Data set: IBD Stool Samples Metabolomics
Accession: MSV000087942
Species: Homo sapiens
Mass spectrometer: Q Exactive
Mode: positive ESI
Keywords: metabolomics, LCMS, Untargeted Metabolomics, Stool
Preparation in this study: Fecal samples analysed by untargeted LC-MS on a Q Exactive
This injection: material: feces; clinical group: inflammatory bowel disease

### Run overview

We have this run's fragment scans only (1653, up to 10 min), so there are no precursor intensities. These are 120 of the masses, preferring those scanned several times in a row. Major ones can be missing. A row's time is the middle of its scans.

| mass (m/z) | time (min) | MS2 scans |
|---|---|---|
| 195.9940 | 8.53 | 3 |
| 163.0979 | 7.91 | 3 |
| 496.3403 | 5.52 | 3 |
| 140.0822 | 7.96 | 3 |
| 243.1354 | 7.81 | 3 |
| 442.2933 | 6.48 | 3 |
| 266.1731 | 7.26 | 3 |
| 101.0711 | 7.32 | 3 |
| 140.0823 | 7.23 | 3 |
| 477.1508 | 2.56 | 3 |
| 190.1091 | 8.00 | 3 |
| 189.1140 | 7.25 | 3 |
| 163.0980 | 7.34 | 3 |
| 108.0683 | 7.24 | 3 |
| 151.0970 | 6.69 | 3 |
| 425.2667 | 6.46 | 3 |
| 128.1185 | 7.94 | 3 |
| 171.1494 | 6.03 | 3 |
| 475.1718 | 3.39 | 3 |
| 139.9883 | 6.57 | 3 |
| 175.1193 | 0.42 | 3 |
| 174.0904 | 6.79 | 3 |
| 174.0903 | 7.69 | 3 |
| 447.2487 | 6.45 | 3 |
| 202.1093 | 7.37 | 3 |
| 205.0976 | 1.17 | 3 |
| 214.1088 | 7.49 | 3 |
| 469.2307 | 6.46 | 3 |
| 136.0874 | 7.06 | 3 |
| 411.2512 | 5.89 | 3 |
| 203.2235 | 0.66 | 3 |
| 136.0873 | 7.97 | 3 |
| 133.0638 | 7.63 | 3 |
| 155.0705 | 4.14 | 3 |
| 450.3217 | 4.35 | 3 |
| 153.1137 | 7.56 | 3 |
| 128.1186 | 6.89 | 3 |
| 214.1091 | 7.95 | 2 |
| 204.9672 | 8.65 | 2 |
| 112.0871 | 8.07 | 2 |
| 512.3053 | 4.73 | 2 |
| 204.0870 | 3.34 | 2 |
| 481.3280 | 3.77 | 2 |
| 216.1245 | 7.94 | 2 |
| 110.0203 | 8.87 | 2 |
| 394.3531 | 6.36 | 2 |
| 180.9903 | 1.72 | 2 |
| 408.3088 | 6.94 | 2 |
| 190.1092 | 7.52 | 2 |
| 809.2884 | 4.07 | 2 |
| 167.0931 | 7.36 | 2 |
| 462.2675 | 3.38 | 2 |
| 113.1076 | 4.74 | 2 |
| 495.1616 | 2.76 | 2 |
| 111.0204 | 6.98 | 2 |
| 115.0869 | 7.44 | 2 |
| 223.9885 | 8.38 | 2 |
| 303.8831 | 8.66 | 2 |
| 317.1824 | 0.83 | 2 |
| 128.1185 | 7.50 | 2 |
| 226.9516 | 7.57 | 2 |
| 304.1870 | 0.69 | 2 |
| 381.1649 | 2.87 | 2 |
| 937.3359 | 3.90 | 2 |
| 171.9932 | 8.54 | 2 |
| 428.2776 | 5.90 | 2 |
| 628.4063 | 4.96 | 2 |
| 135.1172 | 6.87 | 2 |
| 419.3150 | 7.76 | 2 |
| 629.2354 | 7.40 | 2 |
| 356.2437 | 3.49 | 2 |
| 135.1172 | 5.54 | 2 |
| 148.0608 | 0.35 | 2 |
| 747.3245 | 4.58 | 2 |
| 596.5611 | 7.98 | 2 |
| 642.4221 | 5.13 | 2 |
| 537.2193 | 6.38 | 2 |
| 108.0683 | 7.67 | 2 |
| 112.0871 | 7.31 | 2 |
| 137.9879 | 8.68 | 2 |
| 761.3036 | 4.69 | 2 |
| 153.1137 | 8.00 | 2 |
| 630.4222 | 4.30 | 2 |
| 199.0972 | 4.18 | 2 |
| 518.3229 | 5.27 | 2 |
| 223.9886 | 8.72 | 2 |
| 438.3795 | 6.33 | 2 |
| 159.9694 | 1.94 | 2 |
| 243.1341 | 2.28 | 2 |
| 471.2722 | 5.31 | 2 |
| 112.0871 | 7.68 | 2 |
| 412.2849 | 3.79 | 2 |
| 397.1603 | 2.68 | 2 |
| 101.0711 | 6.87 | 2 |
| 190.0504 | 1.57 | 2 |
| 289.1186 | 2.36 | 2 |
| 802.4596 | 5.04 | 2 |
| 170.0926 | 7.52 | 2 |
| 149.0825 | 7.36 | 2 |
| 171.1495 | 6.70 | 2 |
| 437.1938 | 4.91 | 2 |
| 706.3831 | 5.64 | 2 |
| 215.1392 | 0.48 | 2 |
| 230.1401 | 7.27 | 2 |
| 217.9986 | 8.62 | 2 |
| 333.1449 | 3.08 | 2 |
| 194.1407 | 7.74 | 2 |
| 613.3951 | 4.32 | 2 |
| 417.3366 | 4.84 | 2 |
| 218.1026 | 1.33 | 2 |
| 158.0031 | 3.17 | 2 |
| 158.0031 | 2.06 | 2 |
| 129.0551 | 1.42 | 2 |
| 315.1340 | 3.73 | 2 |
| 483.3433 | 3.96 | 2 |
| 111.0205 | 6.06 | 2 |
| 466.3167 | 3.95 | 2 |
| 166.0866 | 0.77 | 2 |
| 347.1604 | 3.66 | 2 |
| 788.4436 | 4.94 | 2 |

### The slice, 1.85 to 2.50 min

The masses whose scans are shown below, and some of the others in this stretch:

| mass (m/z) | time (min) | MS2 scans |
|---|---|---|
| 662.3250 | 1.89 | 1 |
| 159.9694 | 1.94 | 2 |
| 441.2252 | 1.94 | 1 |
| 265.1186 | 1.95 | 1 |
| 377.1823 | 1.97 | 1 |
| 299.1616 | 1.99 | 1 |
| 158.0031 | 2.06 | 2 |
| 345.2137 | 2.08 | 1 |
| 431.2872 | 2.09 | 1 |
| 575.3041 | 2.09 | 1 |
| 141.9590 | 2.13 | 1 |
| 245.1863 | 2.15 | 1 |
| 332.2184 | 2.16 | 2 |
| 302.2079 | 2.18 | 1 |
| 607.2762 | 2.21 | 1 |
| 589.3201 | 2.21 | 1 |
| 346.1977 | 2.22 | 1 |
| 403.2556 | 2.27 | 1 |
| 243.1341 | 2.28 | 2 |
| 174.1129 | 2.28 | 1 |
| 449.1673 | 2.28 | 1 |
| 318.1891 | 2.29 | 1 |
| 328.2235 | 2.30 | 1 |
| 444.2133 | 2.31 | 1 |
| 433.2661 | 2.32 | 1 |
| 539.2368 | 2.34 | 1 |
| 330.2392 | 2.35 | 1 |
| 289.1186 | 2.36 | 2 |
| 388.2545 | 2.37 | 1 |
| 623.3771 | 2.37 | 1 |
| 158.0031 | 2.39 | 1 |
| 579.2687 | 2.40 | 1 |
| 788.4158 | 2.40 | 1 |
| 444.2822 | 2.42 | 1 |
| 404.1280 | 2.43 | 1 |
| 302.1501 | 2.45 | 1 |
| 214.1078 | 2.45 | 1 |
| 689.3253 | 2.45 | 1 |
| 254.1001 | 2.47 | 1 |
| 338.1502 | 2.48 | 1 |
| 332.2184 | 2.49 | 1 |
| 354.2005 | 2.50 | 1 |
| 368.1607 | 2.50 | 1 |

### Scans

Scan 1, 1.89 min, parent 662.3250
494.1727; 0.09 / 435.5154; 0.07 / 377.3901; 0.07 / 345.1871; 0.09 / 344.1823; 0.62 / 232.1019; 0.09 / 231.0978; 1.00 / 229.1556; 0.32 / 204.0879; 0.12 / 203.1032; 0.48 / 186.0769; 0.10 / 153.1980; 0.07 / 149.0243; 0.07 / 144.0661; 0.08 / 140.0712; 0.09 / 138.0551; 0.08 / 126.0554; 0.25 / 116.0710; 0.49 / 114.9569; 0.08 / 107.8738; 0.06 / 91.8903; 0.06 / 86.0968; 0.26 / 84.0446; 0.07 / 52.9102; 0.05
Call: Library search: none. Formula: undetermined. Small ions: 144.0661 C6H10NO3+, 140.0712 C7H10NO2+, 138.0551 C7H8NO2+, 126.0554 C6H8NO2+, 116.0710 C5H10NO2+, 86.0968 C5H12N+, 84.0446 C4H6NO+. Possible markers: 86.0968 (leucine or isoleucine immonium).

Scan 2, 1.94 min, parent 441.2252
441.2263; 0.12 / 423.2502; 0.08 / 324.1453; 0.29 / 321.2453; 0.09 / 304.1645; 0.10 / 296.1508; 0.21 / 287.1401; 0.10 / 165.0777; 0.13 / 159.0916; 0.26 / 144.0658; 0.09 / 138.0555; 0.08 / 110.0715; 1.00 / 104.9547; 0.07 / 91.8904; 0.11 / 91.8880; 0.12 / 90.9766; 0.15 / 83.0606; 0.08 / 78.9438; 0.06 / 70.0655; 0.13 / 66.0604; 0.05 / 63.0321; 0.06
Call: Tentatively CC(C)C(NC(=O)C(Cc1c[nH]c2ccccc12)NC(=O)C(N)Cc1cnc[nH]1)C(=O)O or a related isomer (C22H28N6O4, [M+H]+).
Peak assignments:
  70.0655: C4H8N+
  83.0606: C4H7N2+
  110.0715: C5H8N3+
  138.0555: C7H8NO2+
  144.0658: C6H10NO3+
  159.0916: C10H11N2+
  165.0777: C7H9N4O+
  287.1401: C16H19N2O3+
  296.1508: C16H18N5O+
  324.1453: C17H18N5O2+
  441.2263: C22H29N6O4+ (precursor)

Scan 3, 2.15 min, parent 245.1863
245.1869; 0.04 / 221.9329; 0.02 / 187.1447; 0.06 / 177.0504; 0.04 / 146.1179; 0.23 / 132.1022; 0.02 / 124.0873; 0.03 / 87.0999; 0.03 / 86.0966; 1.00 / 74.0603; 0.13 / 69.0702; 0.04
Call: [M+H]+ of C12H24N2O3. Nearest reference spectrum H-Leu-Ile-OH, CCC(C)C(NC(=O)C(N)CC(C)C)C(=O)O; the fit is partial, so an isomer is as likely. Could also be Leucylleucine (CC(C)CC(N)C(=O)NC(CC(C)C)C(=O)O). Compound class: Organic acids and derivatives / Carboxylic acids and derivatives.
Peak assignments:
  69.0702: C5H9+
  74.0603: C3H8NO+
  86.0966: C5H12N+
  132.1022: C6H14NO2+
  146.1179: C7H16NO2+ loss of C5H9NO
  245.1869: C12H25N2O3+ (precursor)

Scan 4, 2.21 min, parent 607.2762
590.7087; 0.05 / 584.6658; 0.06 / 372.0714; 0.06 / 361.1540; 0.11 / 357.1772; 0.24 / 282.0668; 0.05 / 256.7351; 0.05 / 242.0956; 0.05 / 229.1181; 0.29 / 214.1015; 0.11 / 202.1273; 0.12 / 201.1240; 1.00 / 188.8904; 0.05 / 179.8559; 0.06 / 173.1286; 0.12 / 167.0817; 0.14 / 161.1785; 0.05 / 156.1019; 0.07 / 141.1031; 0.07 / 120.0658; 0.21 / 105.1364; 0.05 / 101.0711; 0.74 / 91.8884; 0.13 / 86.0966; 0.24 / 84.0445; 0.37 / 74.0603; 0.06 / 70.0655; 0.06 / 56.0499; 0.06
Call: C24H43N6O10S+; most likely C24H42N6O10S as [M+H]+. No structure assigned. Class: Carboxylic acids and derivatives.
Peak assignments:
  56.0499: C3H6N+
  70.0655: C4H8N+
  74.0603: C3H8NO+
  84.0445: C4H6NO+
  86.0966: C5H12N+
  101.0711: C4H9N2O+
  120.0658: C4H10NO3+
  141.1031: C7H13N2O+
  156.1019: C8H14NO2+
  167.0817: C8H11N2O2+
  173.1286: C8H17N2O2+
  201.1240: C9H17N2O3+
  214.1015: C9H16N3OS+
  229.1181: C10H17N2O4+
  242.0956: C10H16N3O2S+
  372.0714: C10H18N3O10S+

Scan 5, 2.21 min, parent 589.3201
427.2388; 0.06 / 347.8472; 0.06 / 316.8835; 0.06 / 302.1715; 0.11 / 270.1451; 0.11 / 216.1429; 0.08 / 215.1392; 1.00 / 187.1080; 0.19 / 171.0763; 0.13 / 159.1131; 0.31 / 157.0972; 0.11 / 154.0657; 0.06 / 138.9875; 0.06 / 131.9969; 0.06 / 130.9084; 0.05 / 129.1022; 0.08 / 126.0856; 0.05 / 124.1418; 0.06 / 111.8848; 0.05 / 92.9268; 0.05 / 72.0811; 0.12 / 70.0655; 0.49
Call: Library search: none. Formula: undetermined. Small ions: 171.0763 C7H11N2O3+, 159.1131 C7H15N2O2+, 157.0972 C7H13N2O2+, 154.0657 C11H8N+, 129.1022 C6H13N2O+, 72.0811 C4H10N+, 70.0655 C4H8N+. Possible markers: 70.0655 (proline immonium).

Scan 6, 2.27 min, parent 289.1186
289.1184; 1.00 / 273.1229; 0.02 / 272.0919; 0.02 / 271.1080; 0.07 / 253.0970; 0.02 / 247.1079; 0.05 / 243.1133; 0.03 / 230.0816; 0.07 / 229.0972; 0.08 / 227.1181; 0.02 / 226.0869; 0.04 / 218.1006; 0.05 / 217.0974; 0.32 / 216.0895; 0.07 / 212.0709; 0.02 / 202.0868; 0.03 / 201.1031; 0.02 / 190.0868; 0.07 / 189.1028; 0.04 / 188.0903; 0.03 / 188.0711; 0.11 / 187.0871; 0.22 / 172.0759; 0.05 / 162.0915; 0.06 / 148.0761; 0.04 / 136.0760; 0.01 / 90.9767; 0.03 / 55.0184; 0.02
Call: The ion is C15H17N2O4+.
Peak assignments:
  55.0184: C3H3O+
  136.0760: C8H10NO+
  148.0761: C9H10NO+
  162.0915: C10H12NO+
  172.0759: C11H10NO+
  187.0871: C11H11N2O+
  188.0711: C11H10NO2+
  189.1028: C11H13N2O+
  190.0868: C11H12NO2+ loss of C4H5NO2
  201.1031: C12H13N2O+ loss of C3H4O3
  202.0868: C12H12NO2+ loss of C3H5NO2
  212.0709: C13H10NO2+ loss of C2H7NO2
  216.0895: C12H12N2O2+•
  217.0974: C12H13N2O2+ loss of C3H4O2
  226.0869: C14H12NO2+ loss of CH5NO2
  227.1181: C14H15N2O+ loss of CH2O3
  229.0972: C13H13N2O2+ loss of C2H4O2
  230.0816: C13H12NO3+ loss of C2H5NO
  243.1133: C14H15N2O2+ loss of CH2O2
  247.1079: C13H15N2O3+ loss of C2H2O
  253.0970: C15H13N2O2+ loss of 2 H2O
  271.1080: C15H15N2O3+ loss of H2O
  272.0919: C15H14NO4+ loss of NH3
  289.1184: C15H17N2O4+ (precursor)

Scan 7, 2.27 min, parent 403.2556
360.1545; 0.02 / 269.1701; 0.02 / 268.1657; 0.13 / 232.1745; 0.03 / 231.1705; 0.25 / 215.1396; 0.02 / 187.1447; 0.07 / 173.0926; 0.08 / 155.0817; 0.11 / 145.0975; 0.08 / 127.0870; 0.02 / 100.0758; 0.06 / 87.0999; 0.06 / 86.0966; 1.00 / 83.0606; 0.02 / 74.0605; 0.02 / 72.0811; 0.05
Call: C18H35N4O6+; most likely C18H34N4O6 as [M+H]+. No structure assigned.
Peak assignments:
  72.0811: C4H10N+
  86.0966: C5H12N+
  100.0758: C5H10NO+
  145.0975: C6H13N2O2+
  155.0817: C7H11N2O2+
  173.0926: C7H13N2O3+
  187.1447: C9H19N2O2+
  231.1705: C11H23N2O3+
  268.1657: C13H22N3O3+

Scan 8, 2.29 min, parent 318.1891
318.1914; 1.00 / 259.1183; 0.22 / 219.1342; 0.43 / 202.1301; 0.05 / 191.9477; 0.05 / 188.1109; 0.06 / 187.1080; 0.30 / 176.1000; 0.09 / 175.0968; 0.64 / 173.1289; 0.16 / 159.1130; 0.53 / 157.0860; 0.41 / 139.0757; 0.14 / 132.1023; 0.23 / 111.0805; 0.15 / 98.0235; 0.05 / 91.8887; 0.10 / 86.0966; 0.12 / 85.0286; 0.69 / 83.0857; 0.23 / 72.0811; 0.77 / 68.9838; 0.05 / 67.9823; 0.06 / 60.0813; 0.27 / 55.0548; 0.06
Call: C15H28NO6+; most likely C15H27NO6 as [M+H]+. No structure assigned.
Peak assignments:
  55.0548: C4H7+
  60.0813: C3H10N+
  72.0811: C4H10N+
  83.0857: C6H11+
  85.0286: C4H5O2+
  86.0966: C5H12N+
  98.0235: C4H4NO2+
  111.0805: C7H11O+
  132.1023: C6H14NO2+
  139.0757: C8H11O2+
  157.0860: C8H13O3+
  175.0968: C8H15O4+
  259.1183: C12H19O6+ loss of C3H9N
  318.1914: C15H28NO6+ (precursor)

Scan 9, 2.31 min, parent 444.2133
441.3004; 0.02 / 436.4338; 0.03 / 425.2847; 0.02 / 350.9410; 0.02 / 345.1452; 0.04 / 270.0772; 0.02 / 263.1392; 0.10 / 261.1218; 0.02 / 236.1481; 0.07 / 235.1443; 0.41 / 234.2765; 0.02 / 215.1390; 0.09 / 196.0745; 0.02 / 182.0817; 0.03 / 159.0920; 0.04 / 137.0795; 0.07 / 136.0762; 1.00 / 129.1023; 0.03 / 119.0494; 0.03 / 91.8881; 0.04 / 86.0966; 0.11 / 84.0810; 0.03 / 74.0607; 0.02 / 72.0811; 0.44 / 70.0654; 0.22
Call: Tentatively Val-Tyr-Tyr, CC(C)C(N)C(=O)NC(Cc1ccc(O)cc1)C(=O)NC(Cc1ccc(O)cc1)C(=O)O or a related isomer (C23H29N3O6, [M+H]+). Class: Polypeptides.
Peak assignments:
  70.0654: C4H8N+
  72.0811: C4H10N+
  86.0966: C5H12N+
  136.0762: C8H10NO+
  215.1390: C10H19N2O3+
  235.1443: C13H19N2O2+
  263.1392: C14H19N2O3+

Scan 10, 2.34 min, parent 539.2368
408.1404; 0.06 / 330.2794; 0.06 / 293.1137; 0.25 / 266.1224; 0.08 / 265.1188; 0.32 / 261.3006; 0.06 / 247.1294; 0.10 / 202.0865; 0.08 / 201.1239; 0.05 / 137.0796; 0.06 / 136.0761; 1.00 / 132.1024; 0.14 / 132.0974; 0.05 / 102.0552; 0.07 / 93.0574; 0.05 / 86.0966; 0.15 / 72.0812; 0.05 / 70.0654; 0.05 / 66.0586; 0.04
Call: C24H35N4O10+; most likely C24H34N4O10 as [M+H]+. No structure assigned. Class: Polypeptides.
Possible structures for C24H34N4O10 [M+H]+ (probability):
  CCC(C)C(NC(=O)C(CC(=O)O)NC(=O)C(CCC(=O)O)NC(=O)C(N)Cc1ccc(O)cc1)C(=O)O (in silico) 0.07
  CC(C)CC(NC(=O)C(CC(=O)O)NC(=O)C(CCC(=O)O)NC(=O)C(N)Cc1ccc(O)cc1)C(=O)O (in silico) 0.03
  other 0.90
Peak assignments:
  70.0654: C4H8N+
  72.0812: C4H10N+
  86.0966: C5H12N+
  102.0552: C4H8NO2+
  132.1024: C6H14NO2+
  136.0761: C8H10NO+
  201.1239: C9H17N2O3+
  202.0865: C12H12NO2+
  247.1294: C10H19N2O5+
  265.1188: C13H17N2O4+
  293.1137: C14H17N2O5+
  408.1404: C18H22N3O8+

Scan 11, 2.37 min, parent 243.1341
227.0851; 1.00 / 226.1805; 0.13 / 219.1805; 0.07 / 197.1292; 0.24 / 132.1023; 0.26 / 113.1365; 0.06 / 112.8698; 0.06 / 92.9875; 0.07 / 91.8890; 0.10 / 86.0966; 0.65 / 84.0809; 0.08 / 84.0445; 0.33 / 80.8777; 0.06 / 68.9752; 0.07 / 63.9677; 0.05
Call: C11H19N2O4+; most likely C11H18N2O4 as [M+H]+. No structure assigned. A better scan would help confirm this.
Possible structures for C11H18N2O4 [M+H]+ (probability):
  3-(5-butan-2-yl-3,6-dioxopiperazin-2-yl)propanoic acid, CCC(C)C1NC(=O)C(CCC(=O)O)NC1=O 0.07
  PyroglutamylIsoleucine, CCC(C)C(NC(=O)C1CCC(=O)N1)C(=O)O 0.05
  Pyroglutamylleucine, CC(C)CC(NC(=O)C1CCC(=O)N1)C(=O)O 0.05
  other 0.83
Peak assignments:
  84.0445: C4H6NO+
  84.0809: C5H10N+
  86.0966: C5H12N+
  132.1023: C6H14NO2+
  197.1292: C10H17N2O2+ loss of CH2O2

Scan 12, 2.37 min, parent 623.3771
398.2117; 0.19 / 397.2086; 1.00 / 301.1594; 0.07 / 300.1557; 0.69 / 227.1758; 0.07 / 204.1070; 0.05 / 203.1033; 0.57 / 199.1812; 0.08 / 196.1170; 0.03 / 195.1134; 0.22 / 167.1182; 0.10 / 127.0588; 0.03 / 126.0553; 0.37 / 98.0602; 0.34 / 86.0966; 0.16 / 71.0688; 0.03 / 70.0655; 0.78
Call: C30H51N6O8+; most likely C30H50N6O8 as [M+H]+. No structure assigned. Class: Polypeptides.
Peak assignments:
  70.0655: C4H8N+
  86.0966: C5H12N+
  98.0602: C5H8NO+
  126.0553: C6H8NO2+
  167.1182: C9H15N2O+
  195.1134: C10H15N2O2+
  199.1812: C11H23N2O+
  203.1033: C8H15N2O4+
  227.1758: C12H23N2O2+
  300.1557: C13H22N3O5+
  397.2086: C18H29N4O6+

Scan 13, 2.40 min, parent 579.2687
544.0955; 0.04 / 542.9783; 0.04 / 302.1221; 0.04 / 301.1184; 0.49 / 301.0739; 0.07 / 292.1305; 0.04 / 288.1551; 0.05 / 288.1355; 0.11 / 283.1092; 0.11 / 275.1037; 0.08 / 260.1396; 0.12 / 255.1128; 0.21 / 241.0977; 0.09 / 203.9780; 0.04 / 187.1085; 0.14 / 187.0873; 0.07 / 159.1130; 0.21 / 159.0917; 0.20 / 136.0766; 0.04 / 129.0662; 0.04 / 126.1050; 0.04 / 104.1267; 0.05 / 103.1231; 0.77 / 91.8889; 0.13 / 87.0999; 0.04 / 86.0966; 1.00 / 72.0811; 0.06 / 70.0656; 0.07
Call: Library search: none. Candidate ion formulas, none certain: C30H40N2NaO8+, score 0.13. Small ions: 159.1130 C7H15N2O2+, 159.0917 C10H11N2+, 103.1231 C5H15N2+, 86.0966 C5H12N+, 72.0811 C4H10N+, 70.0656 C4H8N+. Possible markers: 159.0917 (tryptophan immonium), 86.0966 (leucine or isoleucine immonium).

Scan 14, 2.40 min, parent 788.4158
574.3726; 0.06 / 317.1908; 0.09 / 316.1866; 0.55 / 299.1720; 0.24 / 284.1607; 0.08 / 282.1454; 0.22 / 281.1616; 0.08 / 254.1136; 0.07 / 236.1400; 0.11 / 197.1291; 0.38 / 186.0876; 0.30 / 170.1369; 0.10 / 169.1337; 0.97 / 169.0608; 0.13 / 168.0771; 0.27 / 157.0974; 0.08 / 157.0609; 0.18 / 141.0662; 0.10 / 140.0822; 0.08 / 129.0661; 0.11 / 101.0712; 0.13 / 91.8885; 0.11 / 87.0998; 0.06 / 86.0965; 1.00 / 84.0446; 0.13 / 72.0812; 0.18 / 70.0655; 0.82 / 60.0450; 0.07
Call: Ion formula probably C33H58N9O13+.
Peak assignments:
  60.0450: C2H6NO+
  70.0655: C4H8N+
  72.0812: C4H10N+
  84.0446: C4H6NO+
  86.0965: C5H12N+
  101.0712: C4H9N2O+
  129.0661: C5H9N2O2+
  140.0822: C6H10N3O+
  141.0662: C6H9N2O2+
  157.0609: C6H9N2O3+
  157.0974: C7H13N2O2+
  168.0771: C7H10N3O2+
  169.0608: C7H9N2O3+
  169.1337: C9H17N2O+
  186.0876: C7H12N3O3+
  197.1291: C10H17N2O2+
  236.1400: C12H18N3O2+
  254.1136: C11H16N3O4+
  281.1616: C13H21N4O3+
  282.1454: C13H20N3O4+
  284.1607: C13H22N3O4+
  299.1720: C13H23N4O4+
  316.1866: C14H26N3O5+

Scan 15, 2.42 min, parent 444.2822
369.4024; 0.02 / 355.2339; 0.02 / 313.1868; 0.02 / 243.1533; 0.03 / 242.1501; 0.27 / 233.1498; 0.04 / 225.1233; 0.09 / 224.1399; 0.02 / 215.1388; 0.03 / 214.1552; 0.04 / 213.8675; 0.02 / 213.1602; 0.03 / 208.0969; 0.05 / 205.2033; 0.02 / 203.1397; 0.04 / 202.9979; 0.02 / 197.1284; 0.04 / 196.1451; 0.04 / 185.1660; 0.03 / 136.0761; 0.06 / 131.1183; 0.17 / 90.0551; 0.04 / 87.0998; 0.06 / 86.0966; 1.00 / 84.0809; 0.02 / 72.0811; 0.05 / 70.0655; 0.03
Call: C20H38N5O6+; most likely C20H37N5O6 as [M+H]+. No structure assigned.
Peak assignments:
  72.0811: C4H10N+
  86.0966: C5H12N+
  90.0551: C3H8NO2+
  131.1183: C6H15N2O+
  136.0761: C8H10NO+
  196.1451: C10H18N3O+
  197.1284: C10H17N2O2+
  203.1397: C9H19N2O3+
  208.0969: C11H14NO3+
  214.1552: C10H20N3O2+
  225.1233: C11H17N2O3+
  242.1501: C11H20N3O3+

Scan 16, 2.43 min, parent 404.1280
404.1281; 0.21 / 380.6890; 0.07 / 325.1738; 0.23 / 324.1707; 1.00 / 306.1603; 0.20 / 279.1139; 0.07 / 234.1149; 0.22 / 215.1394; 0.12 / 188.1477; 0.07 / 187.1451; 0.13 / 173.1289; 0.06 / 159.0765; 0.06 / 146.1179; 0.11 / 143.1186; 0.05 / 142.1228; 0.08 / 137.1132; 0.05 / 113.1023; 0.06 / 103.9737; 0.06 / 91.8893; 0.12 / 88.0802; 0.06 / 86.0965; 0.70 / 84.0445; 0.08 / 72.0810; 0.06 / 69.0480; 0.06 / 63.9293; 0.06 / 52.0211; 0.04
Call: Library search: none. Candidate ion formulas, none certain: C19H22N3O5S+, score 0.79. The first would be C19H21N3O5S as [M+H]+. Assuming C19H22N3O5S+: assigned ions: 324.1707 C19H22N3O2+, 306.1603 C19H20N3O+, 279.1139 C17H15N2O2+, 159.0765 C6H11N2O3+, 146.1179 C7H16NO2+, 143.1186 C7H15N2O+, 142.1228 C8H16NO+, 86.0965 C5H12N+, 84.0445 C4H6NO+, 72.0810 C4H10N+. Losses from the precursor: SO3 to 324.1707.

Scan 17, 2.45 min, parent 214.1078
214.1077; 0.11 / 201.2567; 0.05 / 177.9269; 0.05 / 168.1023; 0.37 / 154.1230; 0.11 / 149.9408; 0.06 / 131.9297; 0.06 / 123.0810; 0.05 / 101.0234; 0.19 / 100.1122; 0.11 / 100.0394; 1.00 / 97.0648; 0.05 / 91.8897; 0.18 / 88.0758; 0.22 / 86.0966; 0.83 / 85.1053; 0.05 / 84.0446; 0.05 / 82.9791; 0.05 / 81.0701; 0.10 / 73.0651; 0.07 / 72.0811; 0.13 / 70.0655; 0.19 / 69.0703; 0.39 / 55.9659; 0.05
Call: Likely 2-(3-carboxypropanoylamino)-3-methylpentanoic acid, CCC(C)C(NC(=O)CCC(=O)O)C(=O)O or a close isomer (C10H17NO5, [M+H-H2O]+). Class: Carboxylic acids and derivatives.
Peak assignments:
  69.0703: C5H9+
  70.0655: C4H8N+
  72.0811: C4H10N+
  73.0651: C4H9O+
  81.0701: C6H9+
  84.0446: C4H6NO+
  86.0966: C5H12N+
  88.0758: C4H10NO+
  97.0648: C6H9O+
  100.0394: C4H6NO2+
  100.1122: C6H14N+
  101.0234: C4H5O3+
  123.0810: C8H11O+ loss of C2H5NO3
  168.1023: C9H14NO2+ loss of CH2O2
  214.1077: C10H16NO4+ (precursor)

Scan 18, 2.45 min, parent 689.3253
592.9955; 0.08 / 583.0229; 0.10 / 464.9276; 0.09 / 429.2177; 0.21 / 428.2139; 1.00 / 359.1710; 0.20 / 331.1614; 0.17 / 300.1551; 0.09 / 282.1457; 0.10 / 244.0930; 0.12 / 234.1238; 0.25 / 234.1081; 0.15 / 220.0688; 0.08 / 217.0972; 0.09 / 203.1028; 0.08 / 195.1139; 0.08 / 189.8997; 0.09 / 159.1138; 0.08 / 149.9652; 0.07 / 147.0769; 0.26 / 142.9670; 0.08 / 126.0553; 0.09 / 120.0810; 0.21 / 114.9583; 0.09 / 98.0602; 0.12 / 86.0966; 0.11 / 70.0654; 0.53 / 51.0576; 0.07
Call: C31H45N8O10+; most likely C31H44N8O10 as [M+H]+. No structure assigned.
Peak assignments:
  70.0654: C4H8N+
  86.0966: C5H12N+
  98.0602: C5H8NO+
  120.0810: C8H10N+
  126.0553: C6H8NO2+
  147.0769: C5H11N2O3+
  159.1138: C7H15N2O2+
  195.1139: C10H15N2O2+
  203.1028: C8H15N2O4+
  217.0972: C12H13N2O2+
  220.0688: C5H10N5O5+
  234.1081: C8H16N3O5+
  234.1238: C12H16N3O2+
  244.0930: C9H14N3O5+
  300.1551: C13H22N3O5+
  428.2139: C18H30N5O7+

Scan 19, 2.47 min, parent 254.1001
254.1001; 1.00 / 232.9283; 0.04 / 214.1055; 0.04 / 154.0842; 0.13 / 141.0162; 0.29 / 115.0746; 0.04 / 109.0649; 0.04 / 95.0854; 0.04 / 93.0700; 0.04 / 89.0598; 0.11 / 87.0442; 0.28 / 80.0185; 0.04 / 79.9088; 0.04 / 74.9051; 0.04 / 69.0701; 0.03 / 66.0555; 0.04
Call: C10H17NNaO5+; most likely C10H17NO5 as [M+Na]+. No structure assigned. A better scan would help confirm this.
Peak assignments:
  69.0701: C5H9+
  87.0442: C4H7O2+
  89.0598: C4H9O2+
  93.0700: C7H9+
  95.0854: C7H11+
  109.0649: C7H9O+
  115.0746: C6H11O2+
  141.0162: C4H6NaO4+
  154.0842: C6H13NNaO2+
  254.1001: C10H17NNaO5+ (precursor)

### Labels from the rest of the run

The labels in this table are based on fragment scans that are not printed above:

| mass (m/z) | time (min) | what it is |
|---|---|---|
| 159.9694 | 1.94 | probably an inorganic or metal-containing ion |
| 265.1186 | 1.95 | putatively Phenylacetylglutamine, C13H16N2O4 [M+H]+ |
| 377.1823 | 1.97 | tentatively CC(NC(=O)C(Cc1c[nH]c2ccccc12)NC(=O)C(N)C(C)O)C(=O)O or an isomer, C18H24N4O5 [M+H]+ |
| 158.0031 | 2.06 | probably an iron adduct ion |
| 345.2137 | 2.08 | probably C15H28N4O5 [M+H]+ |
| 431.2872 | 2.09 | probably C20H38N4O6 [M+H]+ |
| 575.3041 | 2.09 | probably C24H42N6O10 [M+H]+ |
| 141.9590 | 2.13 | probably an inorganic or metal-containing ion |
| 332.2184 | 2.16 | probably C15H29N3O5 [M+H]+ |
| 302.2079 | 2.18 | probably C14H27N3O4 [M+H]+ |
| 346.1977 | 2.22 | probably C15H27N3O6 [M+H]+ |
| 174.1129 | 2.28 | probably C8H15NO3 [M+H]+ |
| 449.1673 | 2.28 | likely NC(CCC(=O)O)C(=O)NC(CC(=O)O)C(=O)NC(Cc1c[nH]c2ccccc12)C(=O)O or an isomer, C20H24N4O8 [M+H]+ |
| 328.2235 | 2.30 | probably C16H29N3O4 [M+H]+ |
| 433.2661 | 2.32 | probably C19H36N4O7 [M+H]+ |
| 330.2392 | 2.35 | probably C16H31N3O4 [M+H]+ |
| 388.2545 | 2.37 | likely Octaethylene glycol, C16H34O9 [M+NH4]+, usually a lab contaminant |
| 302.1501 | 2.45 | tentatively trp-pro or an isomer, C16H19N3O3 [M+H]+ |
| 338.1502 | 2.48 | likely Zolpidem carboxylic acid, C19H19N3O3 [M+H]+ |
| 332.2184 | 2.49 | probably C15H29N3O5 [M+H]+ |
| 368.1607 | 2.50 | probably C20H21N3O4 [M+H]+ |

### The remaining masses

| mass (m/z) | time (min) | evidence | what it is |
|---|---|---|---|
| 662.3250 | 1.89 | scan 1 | unknown |
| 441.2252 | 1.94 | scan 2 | tentatively CC(C)C(NC(=O)C(Cc1c[nH]c2ccccc12)NC(=O)C(N)Cc1cnc[nH]1)C(=O)O or an isomer, C22H28N6O4 [M+H]+ |
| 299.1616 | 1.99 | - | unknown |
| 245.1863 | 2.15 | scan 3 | tentatively H-Leu-Ile-OH or an isomer, C12H24N2O3 [M+H]+ |
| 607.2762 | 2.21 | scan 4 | probably C24H42N6O10S [M+H]+ |
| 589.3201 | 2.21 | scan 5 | unknown |
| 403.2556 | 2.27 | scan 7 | probably C18H34N4O6 [M+H]+ |
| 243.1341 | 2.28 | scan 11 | probably C11H18N2O4 [M+H]+ |
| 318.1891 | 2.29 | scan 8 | probably C15H27NO6 [M+H]+ |
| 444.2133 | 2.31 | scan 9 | tentatively Val-Tyr-Tyr or an isomer, C23H29N3O6 [M+H]+ |
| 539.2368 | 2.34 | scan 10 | probably C24H34N4O10 [M+H]+ |
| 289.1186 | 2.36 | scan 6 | C15H17N2O4+ |
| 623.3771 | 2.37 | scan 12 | probably C30H50N6O8 [M+H]+ |
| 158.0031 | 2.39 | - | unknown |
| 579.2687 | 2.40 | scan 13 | unknown |
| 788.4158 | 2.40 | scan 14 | tentatively C33H58N9O13+ |
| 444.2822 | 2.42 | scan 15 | probably C20H37N5O6 [M+H]+ |
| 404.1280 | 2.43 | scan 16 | unknown |
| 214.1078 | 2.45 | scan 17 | likely 2-(3-carboxypropanoylamino)-3-methylpentanoic acid or an isomer, C10H17NO5 [M+H-H2O]+ |
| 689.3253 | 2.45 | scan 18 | probably C31H44N8O10 [M+H]+ |
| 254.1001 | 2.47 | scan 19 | probably C10H17NO5 [M+Na]+ |
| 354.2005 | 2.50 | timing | probably [M+Na]+ of the molecule that gives 332.2184 (C15H29N3O5) |

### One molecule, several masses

- At 2.49 min, 2 masses probably come from one molecule, C15H29N3O5: 332.2184 [M+H]+ and 354.2005 [M+Na]+.